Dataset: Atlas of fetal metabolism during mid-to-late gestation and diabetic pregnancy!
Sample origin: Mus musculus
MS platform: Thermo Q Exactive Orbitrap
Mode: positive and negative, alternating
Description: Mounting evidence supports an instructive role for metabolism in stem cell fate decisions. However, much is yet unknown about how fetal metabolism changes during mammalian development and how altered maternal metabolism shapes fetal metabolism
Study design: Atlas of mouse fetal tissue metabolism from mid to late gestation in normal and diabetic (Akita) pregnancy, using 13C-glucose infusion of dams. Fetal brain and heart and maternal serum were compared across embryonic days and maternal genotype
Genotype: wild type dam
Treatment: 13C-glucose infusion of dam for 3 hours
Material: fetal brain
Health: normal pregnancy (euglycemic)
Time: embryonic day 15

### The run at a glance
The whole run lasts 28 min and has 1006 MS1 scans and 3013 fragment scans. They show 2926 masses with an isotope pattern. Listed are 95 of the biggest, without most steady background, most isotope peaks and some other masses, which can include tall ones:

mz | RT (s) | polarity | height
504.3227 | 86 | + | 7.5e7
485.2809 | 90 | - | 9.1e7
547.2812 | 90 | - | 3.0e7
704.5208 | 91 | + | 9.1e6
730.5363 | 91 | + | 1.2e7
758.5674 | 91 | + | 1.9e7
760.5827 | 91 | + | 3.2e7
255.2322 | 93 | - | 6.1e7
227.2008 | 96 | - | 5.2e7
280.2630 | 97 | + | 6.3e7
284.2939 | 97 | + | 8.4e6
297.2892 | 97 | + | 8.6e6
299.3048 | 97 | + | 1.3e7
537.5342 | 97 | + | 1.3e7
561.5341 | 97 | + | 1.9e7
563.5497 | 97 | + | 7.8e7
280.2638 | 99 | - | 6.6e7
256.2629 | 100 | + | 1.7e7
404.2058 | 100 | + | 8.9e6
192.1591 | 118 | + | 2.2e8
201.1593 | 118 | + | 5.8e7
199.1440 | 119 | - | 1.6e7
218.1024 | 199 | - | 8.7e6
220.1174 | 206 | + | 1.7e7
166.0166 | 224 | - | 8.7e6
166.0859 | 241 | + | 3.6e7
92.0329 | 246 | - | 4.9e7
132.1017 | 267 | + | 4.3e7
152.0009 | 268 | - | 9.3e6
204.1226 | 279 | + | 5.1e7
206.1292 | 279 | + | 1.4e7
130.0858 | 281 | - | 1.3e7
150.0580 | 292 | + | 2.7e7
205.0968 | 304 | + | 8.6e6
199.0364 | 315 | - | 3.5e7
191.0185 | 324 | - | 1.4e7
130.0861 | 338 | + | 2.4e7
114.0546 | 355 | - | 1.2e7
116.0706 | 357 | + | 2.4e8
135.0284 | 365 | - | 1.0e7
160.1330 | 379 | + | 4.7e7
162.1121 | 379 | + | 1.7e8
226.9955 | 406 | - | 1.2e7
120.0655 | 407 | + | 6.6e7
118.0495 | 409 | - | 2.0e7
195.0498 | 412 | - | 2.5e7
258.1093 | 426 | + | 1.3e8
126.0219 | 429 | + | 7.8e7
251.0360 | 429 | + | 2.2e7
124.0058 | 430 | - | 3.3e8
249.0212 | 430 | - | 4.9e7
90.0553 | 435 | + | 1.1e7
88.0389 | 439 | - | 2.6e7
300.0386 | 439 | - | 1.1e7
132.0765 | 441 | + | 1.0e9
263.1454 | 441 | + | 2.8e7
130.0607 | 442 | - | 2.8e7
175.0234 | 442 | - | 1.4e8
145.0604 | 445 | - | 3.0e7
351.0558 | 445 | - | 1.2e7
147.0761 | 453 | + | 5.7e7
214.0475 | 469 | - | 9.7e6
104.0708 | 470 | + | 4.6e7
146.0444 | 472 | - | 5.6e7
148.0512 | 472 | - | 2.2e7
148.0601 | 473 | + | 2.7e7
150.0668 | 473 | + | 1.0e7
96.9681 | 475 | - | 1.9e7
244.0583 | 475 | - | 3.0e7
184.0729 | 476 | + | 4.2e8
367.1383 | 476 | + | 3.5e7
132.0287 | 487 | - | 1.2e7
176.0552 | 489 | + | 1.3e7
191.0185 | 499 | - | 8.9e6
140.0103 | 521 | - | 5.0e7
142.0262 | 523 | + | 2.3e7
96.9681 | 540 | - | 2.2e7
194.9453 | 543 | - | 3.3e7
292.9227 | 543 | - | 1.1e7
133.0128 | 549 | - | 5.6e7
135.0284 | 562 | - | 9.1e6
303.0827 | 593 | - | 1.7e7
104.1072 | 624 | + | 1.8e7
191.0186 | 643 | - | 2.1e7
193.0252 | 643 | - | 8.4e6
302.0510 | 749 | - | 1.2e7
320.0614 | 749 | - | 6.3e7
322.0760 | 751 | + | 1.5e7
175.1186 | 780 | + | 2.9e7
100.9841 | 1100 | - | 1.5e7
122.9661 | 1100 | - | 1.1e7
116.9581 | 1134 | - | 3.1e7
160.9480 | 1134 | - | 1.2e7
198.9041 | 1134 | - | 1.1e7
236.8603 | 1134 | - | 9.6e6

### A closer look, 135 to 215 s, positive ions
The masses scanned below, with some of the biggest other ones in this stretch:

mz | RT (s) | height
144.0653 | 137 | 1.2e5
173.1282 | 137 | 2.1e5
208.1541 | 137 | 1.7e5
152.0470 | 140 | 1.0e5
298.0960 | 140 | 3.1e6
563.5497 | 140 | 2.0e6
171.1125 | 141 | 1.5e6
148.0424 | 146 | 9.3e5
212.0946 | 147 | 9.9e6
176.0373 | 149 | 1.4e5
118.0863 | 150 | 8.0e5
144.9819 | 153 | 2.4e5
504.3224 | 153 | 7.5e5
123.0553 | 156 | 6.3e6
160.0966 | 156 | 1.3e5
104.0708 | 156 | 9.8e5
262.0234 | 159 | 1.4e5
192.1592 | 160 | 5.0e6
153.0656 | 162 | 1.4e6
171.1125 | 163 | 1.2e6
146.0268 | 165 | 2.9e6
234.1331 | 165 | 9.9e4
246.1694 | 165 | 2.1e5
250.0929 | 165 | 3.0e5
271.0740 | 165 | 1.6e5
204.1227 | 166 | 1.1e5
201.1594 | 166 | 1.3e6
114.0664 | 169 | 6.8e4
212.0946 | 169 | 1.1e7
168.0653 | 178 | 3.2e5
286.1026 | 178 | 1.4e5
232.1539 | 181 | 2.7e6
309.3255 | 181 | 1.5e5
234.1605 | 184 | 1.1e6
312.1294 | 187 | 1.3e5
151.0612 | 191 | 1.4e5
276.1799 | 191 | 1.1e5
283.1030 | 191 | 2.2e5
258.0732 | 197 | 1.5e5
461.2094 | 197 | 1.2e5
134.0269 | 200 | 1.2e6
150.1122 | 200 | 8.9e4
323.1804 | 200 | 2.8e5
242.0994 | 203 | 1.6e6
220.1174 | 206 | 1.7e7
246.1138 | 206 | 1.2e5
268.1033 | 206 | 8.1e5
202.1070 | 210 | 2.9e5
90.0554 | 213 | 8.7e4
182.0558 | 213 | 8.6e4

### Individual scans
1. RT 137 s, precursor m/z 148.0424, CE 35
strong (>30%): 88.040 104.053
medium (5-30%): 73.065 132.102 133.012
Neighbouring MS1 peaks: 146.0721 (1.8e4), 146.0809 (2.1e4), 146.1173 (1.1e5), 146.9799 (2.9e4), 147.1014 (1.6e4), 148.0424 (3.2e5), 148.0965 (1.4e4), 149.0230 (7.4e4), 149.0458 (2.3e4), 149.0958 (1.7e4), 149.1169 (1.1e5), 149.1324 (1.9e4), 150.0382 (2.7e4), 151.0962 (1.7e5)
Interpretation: Composition C5H10NO2S+; not identified further. Confidence 0.90.
Fragment ions: 104.053: C4H10NS+ loss of CO2; 88.040: C3H6NO2+ loss of C2H4S; 73.065: C4H9O+ loss of CHNOS

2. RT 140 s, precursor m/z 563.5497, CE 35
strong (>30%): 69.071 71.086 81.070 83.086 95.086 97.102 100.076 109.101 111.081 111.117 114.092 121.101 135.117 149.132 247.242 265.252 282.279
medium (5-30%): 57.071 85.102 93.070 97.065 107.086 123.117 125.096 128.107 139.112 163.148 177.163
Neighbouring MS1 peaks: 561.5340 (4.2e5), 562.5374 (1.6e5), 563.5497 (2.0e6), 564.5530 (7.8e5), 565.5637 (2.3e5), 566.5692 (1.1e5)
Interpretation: Composition C36H71N2O2+; not identified further. This scan alone may not settle the call. Confidence 0.98.
Fragment ions: 282.279: C18H36NO+; 265.252: C18H33O+; 247.242: C18H31+; 177.163: C13H21+; 163.148: C12H19+; 149.132: C11H17+; 139.112: C9H15O+; 135.117: C10H15+; 128.107: C7H14NO+; 125.096: C8H13O+; 123.117: C9H15+; 121.101: C9H13+; 114.092: C6H12NO+; 111.117: C8H15+; 111.081: C7H11O+; 109.101: C8H13+; 107.086: C8H11+; 100.076: C5H10NO+; 97.102: C7H13+; 97.065: C6H9O+; 95.086: C7H11+; 93.070: C7H9+; 85.102: C6H13+; 83.086: C6H11+; 81.070: C6H9+; 71.086: C5H11+; 69.071: C5H9+; 57.071: C4H9+

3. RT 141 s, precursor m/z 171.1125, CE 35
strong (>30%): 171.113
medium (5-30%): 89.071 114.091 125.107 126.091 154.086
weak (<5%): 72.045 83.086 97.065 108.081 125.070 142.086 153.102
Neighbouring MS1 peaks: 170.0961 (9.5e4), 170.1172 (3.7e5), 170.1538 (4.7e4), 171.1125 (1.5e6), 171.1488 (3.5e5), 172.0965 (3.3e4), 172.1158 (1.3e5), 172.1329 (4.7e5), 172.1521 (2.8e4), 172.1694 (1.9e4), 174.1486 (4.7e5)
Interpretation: Composition C8H15N2O2+; not identified further. Confidence 0.99.
Fragment ions: 171.113: C8H15N2O2+ (precursor); 154.086: C8H12NO2+ loss of NH3; 153.102: C8H13N2O+ loss of H2O; 142.086: C7H12NO2+ loss of CH3N; 126.091: C7H12NO+ loss of CH3NO; 125.107: C7H13N2+ loss of CH2O2; 114.091: C6H12NO+ loss of C2H3NO; 108.081: C7H10N+ loss of CH5NO2; 89.071: C3H9N2O+ loss of C5H6O; 83.086: C6H11+ loss of C2H4N2O2; 72.045: C3H6NO+ loss of C5H9NO
Possible structures for C8H14N2O2 [M+H]+ (probability): 1,5-diazecane-2,6-dione, O=C1CCCCNC(=O)CCN1: 10%; none of these: 90%

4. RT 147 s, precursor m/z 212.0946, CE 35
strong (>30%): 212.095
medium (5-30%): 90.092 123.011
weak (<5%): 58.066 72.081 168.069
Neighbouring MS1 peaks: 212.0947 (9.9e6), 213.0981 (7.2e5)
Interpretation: Composition C7H18NO4S+; not identified further. Confidence 1.00. Class: Organic sulfonic acids and derivatives.
Fragment ions: 212.095: C7H18NO4S+ (precursor); 168.069: C5H14NO3S+ loss of C2H4O; 123.011: C3H7O3S+ loss of C4H11NO; 90.092: C4H12NO+ loss of C3H6O3S; 72.081: C4H10N+ loss of C3H8O4S; 58.066: C3H8N+ loss of C4H10O4S

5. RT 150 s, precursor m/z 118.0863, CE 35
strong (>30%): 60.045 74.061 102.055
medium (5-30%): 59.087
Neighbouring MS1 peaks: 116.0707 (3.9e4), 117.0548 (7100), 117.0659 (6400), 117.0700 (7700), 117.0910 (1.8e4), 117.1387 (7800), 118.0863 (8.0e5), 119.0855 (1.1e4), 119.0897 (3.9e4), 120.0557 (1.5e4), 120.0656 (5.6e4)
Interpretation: Composition C5H12NO2+; not identified further. Confidence 0.98.
Fragment ions: 102.055: C4H8NO2+ loss of CH4; 74.061: C3H8NO+ loss of C2H4O; 60.045: C2H6NO+ loss of C3H6O

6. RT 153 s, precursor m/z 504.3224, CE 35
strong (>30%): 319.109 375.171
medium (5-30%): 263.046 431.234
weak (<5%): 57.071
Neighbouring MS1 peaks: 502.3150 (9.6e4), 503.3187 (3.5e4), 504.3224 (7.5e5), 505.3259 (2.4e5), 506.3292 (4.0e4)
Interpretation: [M+NH4]+ of C29H43O4P; best candidate, uncertain: CC(C)(C)c1cc2c(c(C(C)(C)C)c1)OP(=O)(O)Oc1c(cc(C(C)(C)C)cc1C(C)(C)C)C2. Confidence 0.62.
Fragment ions: 431.234: C25H36O4P+ loss of C4H11N; 375.171: C21H28O4P+ loss of C8H19N; 319.109: C17H20O4P+ loss of C12H27N; 263.046: C13H12O4P+
Possible structures for C29H43O4P [M+NH4]+ (probability): CC(C)(C)c1cc2c(c(C(C)(C)C)c1)OP(=O)(O)Oc1c(cc(C(C)(C)C)cc1C(C)(C)C)C2: 62%; none of these: 38%

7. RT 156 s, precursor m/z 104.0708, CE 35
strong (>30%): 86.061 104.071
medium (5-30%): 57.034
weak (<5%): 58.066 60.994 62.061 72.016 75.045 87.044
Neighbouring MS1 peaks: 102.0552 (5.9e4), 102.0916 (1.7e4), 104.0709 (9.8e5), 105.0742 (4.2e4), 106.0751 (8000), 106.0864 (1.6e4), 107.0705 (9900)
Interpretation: [M+H]+ of C4H9NO2; a weak lead is 3-aminoisobutanoic acid, CC(CN)C(=O)O or something close to it. Confidence 0.70.
Fragment ions: 104.071: C4H10NO2+ (precursor); 86.061: C4H8NO+ loss of H2O; 75.045: C3H7O2+ loss of CH3N; 58.066: C3H8N+ loss of CH2O2; 57.034: C3H5O+ loss of CH5NO
Possible structures for C4H9NO2 [M+H]+ (probability): 3-aminoisobutanoic acid, CC(CN)C(=O)O: 40%; none of these: 60%

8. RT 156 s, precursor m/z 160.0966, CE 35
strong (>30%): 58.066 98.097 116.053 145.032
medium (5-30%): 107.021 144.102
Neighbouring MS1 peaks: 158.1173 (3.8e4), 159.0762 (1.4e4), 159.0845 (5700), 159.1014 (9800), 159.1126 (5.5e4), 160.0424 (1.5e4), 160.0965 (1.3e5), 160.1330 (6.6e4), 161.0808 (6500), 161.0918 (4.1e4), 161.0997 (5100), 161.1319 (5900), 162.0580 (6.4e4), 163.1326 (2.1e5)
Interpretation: Ion formula probably C7H14NO3+. Some main peaks are unassigned, so the spectrum may be mixed.

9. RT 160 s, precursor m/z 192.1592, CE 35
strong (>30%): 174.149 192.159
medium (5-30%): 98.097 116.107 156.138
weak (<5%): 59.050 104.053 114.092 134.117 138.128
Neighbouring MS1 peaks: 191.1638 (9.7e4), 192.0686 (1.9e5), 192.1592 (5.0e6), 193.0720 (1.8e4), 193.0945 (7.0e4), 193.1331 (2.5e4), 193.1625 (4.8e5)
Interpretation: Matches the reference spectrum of Triisopropanolamine. Formula C9H21NO3, ion [M+H]+, structure N(CC(C)O)(CC(C)O)CC(C)O.
Fragment ions: 192.159: C9H22NO3+ (precursor); 174.149: C9H20NO2+ loss of H2O; 156.138: C9H18NO+ loss of 2 H2O; 138.128: C9H16N+ loss of 3 H2O; 116.107: C6H14NO+ loss of C3H8O2; 114.092: C6H12NO+; 98.097: C6H12N+; 59.050: C3H7O+ loss of C6H15NO2

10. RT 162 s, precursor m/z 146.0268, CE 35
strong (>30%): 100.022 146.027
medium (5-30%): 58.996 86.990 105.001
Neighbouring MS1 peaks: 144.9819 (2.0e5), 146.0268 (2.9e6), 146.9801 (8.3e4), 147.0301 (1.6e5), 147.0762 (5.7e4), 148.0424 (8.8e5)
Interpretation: Composition C5H8NO2S+; not identified further. Confidence 1.00. Class: Carboxylic acids and derivatives.
Fragment ions: 146.027: C5H8NO2S+ (precursor); 105.001: C3H5O2S+ loss of C2H3N; 100.022: C4H6NS+ loss of CH2O2; 86.990: C3H3OS+ loss of C2H5NO; 58.996: C2H3S+ loss of C3H5NO2

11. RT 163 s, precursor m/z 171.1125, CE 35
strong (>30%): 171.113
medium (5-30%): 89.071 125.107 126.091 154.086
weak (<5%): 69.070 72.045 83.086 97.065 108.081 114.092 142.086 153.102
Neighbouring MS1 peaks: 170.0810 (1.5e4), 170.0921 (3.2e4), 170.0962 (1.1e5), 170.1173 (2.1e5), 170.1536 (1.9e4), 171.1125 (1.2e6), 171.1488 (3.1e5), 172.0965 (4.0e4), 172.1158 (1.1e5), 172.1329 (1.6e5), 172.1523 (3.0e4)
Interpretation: Composition C8H15N2O2+; not identified further. Confidence 0.99.
Fragment ions: 171.113: C8H15N2O2+ (precursor); 154.086: C8H12NO2+ loss of NH3; 153.102: C8H13N2O+ loss of H2O; 142.086: C7H12NO2+ loss of CH3N; 126.091: C7H12NO+ loss of CH3NO; 125.107: C7H13N2+ loss of CH2O2; 114.092: C6H12NO+ loss of C2H3NO; 108.081: C7H10N+ loss of CH5NO2; 89.071: C3H9N2O+ loss of C5H6O; 83.086: C6H11+ loss of C2H4N2O2; 72.045: C3H6NO+ loss of C5H9NO
Possible structures for C8H14N2O2 [M+H]+ (probability): 1,5-diazecane-2,6-dione, O=C1CCCCNC(=O)CCN1: 10%; none of these: 90%

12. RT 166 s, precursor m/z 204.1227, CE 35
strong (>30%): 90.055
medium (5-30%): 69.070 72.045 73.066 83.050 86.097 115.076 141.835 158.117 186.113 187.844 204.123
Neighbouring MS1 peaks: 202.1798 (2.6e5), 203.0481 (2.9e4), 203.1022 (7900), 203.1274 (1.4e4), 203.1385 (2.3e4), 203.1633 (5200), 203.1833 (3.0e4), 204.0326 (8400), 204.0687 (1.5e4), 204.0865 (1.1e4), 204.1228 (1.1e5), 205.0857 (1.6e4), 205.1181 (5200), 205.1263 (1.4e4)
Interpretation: Composition C9H18NO4+; not identified further. Confidence 0.99. Class: Carboxylic acids and derivatives.
Fragment ions: 204.123: C9H18NO4+ (precursor); 186.113: C9H16NO3+ loss of H2O; 158.117: C8H16NO2+ loss of CH2O2; 115.076: C6H11O2+ loss of C3H7NO2; 90.055: C3H8NO2+ loss of C6H10O2; 86.097: C5H12N+ loss of C4H6O4; 83.050: C5H7O+ loss of C4H11NO3; 73.066: C4H9O+ loss of C5H9NO3; 69.070: C5H9+ loss of C4H9NO4

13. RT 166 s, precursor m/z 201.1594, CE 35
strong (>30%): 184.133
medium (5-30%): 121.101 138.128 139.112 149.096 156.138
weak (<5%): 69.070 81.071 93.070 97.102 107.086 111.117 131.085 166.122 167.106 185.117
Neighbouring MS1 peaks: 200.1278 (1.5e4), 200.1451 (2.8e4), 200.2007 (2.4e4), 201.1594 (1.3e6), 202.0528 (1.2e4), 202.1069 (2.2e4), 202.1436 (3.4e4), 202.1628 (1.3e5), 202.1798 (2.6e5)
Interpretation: [M+H]+ of C10H20N2O2; best candidate, uncertain: decanediamide, NC(=O)CCCCCCCCC(N)=O. Confidence 0.63. Class: Fatty Acyls.
Fragment ions: 184.133: C10H18NO2+ loss of NH3; 156.138: C9H18NO+ loss of CH3NO; 139.112: C9H15O+ loss of CH6N2O; 138.128: C9H16N+ loss of CH5NO2; 121.101: C9H13+; 97.102: C7H13+ loss of C3H8N2O2
Possible structures for C10H20N2O2 [M+H]+ (probability): decanediamide, NC(=O)CCCCCCCCC(N)=O: 63%; 2-methylnonanediamide, CC(CCCCCCC(N)=O)C(N)=O: 3%; none of these: 34%

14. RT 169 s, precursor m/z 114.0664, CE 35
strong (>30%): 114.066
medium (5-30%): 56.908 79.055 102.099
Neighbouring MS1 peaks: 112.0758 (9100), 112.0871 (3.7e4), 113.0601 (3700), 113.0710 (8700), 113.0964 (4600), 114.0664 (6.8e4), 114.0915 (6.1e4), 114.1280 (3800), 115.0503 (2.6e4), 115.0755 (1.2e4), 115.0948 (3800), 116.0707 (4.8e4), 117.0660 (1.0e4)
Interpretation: Composition C4H8N3O+; not identified further. This scan alone may not settle the call. The spectrum may be mixed.

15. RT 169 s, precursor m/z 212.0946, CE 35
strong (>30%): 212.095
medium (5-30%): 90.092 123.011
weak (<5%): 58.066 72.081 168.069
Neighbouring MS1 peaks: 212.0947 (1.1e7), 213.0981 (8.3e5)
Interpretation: Composition C7H18NO4S+; not identified further. Confidence 1.00.
Fragment ions: 212.095: C7H18NO4S+ (precursor); 168.069: C5H14NO3S+ loss of C2H4O; 123.011: C3H7O3S+ loss of C4H11NO; 90.092: C4H12NO+ loss of C3H6O3S; 72.081: C4H10N+ loss of C3H8O4S; 58.066: C3H8N+ loss of C4H10O4S

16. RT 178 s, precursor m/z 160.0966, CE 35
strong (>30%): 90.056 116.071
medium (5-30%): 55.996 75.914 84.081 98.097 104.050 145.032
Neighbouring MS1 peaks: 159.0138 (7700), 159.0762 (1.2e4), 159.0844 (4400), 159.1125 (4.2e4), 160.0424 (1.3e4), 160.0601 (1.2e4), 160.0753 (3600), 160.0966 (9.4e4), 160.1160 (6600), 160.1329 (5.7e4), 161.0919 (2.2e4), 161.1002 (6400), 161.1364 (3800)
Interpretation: Ion formula probably C7H14NO3+. Confidence 0.83.
Fragment ions: 116.071: C5H10NO2+ loss of C2H4O; 98.097: C6H12N+ loss of CH2O3; 90.056: C3H8NO2+ loss of C4H6O; 84.081: C5H10N+ loss of C2H4O3

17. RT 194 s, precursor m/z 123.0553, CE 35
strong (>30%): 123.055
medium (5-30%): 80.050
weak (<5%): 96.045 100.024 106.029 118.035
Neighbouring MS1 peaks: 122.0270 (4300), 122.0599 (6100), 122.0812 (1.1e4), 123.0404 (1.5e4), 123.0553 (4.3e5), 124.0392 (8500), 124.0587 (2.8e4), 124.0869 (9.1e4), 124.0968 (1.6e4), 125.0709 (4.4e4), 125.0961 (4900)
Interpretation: Best structure, with high confidence: Nicotinamide, NC(=O)c1cccnc1 (C6H6N2O, [M+H]+). Confidence 0.90.
Fragment ions: 123.055: C6H7N2O+ (precursor); 106.029: C6H4NO+ loss of NH3; 96.045: C5H6NO+ loss of HCN; 80.050: C5H6N+ loss of HNCO
Possible structures for C6H6N2O [M+H]+ (probability): Nicotinamide, NC(=O)c1cccnc1: 90%; Isonicotinamide, NC(=O)c1ccncc1: 4%; none of these: 6%

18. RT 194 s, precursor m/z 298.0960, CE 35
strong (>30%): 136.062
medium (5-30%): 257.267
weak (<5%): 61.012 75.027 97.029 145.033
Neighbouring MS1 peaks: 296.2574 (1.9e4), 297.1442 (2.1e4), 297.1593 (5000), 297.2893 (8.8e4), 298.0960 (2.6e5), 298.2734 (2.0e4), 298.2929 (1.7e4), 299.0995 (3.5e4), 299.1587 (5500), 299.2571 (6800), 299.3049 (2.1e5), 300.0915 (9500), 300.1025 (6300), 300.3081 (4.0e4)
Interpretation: Level 2: 5'-methylthioadenosine | C11H15N5O3S | [M+H]+ | CSCC1OC(n2cnc3c(N)ncnc32)C(O)C1O. Class: Nucleosides, nucleotides, and analogues / 5-deoxyribonucleosides.
Fragment ions: 145.033: C6H9O2S+ loss of C5H7N5O; 136.062: C5H6N5+ protonated adenine; 75.027: C3H7S+

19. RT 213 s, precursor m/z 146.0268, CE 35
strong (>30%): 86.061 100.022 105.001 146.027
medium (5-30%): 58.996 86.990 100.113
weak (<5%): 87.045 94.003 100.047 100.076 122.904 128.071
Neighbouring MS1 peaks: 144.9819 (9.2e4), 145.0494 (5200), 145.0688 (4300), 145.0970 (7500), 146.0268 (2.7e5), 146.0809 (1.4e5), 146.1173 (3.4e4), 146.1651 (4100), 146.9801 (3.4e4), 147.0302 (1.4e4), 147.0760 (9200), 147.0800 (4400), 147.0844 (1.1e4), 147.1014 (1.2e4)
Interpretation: Composition C5H8NO2S+; not identified further. Confidence 1.00.
Fragment ions: 146.027: C5H8NO2S+ (precursor); 105.001: C3H5O2S+ loss of C2H3N; 100.022: C4H6NS+ loss of CH2O2; 86.990: C3H3OS+ loss of C2H5NO; 86.061: C4H8NO+ loss of COS; 58.996: C2H3S+ loss of C3H5NO2

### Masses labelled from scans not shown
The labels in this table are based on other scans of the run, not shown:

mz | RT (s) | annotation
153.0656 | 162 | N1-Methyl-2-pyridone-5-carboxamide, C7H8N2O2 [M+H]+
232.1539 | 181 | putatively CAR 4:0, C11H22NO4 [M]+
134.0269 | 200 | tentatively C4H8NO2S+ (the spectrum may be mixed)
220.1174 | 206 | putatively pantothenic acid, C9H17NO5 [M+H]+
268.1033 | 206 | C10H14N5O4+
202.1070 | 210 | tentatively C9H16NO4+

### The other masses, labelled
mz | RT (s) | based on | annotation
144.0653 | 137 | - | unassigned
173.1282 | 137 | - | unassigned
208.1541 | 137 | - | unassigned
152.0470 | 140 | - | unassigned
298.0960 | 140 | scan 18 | putatively 5'-methylthioadenosine, C11H15N5O3S [M+H]+
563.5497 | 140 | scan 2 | probably C36H71N2O2+
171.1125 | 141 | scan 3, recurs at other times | C8H15N2O2+ (perhaps background, or a peak's tail)
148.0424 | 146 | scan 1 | C5H10NO2S+
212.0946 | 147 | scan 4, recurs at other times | C7H18NO4S+ (perhaps background, or a peak's tail)
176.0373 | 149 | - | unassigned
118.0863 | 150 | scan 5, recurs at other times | C5H12NO2+ (perhaps background, or a peak's tail)
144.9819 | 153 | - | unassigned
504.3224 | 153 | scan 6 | tentatively CC(C)(C)c1cc2c(c(C(C)(C)C)c1)OP(=O)(O)Oc1c(cc(C(C)(C)C)cc1C(C)(C)C)C2, C29H43O4P [M+NH4]+, usually a lab contaminant
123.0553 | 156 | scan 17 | Nicotinamide, C6H6N2O [M+H]+
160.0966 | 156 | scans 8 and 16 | tentatively C7H14NO3+ (the spectrum may be mixed)
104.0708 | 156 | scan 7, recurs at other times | tentatively 3-aminoisobutanoic acid or an isomer, C4H9NO2 [M+H]+ (perhaps background, or a peak's tail)
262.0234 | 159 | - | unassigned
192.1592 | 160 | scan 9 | putatively Triisopropanolamine, C9H21NO3 [M+H]+, usually a lab contaminant
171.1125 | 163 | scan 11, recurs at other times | C8H15N2O2+ (perhaps background, or a peak's tail)
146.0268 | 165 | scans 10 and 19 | C5H8NO2S+
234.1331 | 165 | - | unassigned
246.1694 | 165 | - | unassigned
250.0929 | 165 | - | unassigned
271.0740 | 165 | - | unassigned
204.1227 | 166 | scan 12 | C9H18NO4+
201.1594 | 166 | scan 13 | tentatively decanediamide, C10H20N2O2 [M+H]+
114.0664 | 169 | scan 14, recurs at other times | probably C4H8N3O+ (the spectrum may be mixed) (perhaps background, or a peak's tail)
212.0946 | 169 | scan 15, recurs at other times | C7H18NO4S+ (perhaps background, or a peak's tail)
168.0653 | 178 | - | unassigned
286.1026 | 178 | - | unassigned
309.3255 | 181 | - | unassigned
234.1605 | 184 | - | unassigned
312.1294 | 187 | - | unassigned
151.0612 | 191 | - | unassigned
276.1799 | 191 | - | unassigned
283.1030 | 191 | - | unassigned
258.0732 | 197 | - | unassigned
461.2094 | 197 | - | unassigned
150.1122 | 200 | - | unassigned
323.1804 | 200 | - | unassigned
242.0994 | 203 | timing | probably [M+Na]+ of the molecule that gives 220.1174 (putatively pantothenic acid)
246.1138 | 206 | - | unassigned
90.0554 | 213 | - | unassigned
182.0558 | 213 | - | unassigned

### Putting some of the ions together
- At 206 s, 2 masses probably come from one molecule, putatively pantothenic acid (C9H17NO5): 220.1174 [M+H]+ and 242.0994 [M+Na]+.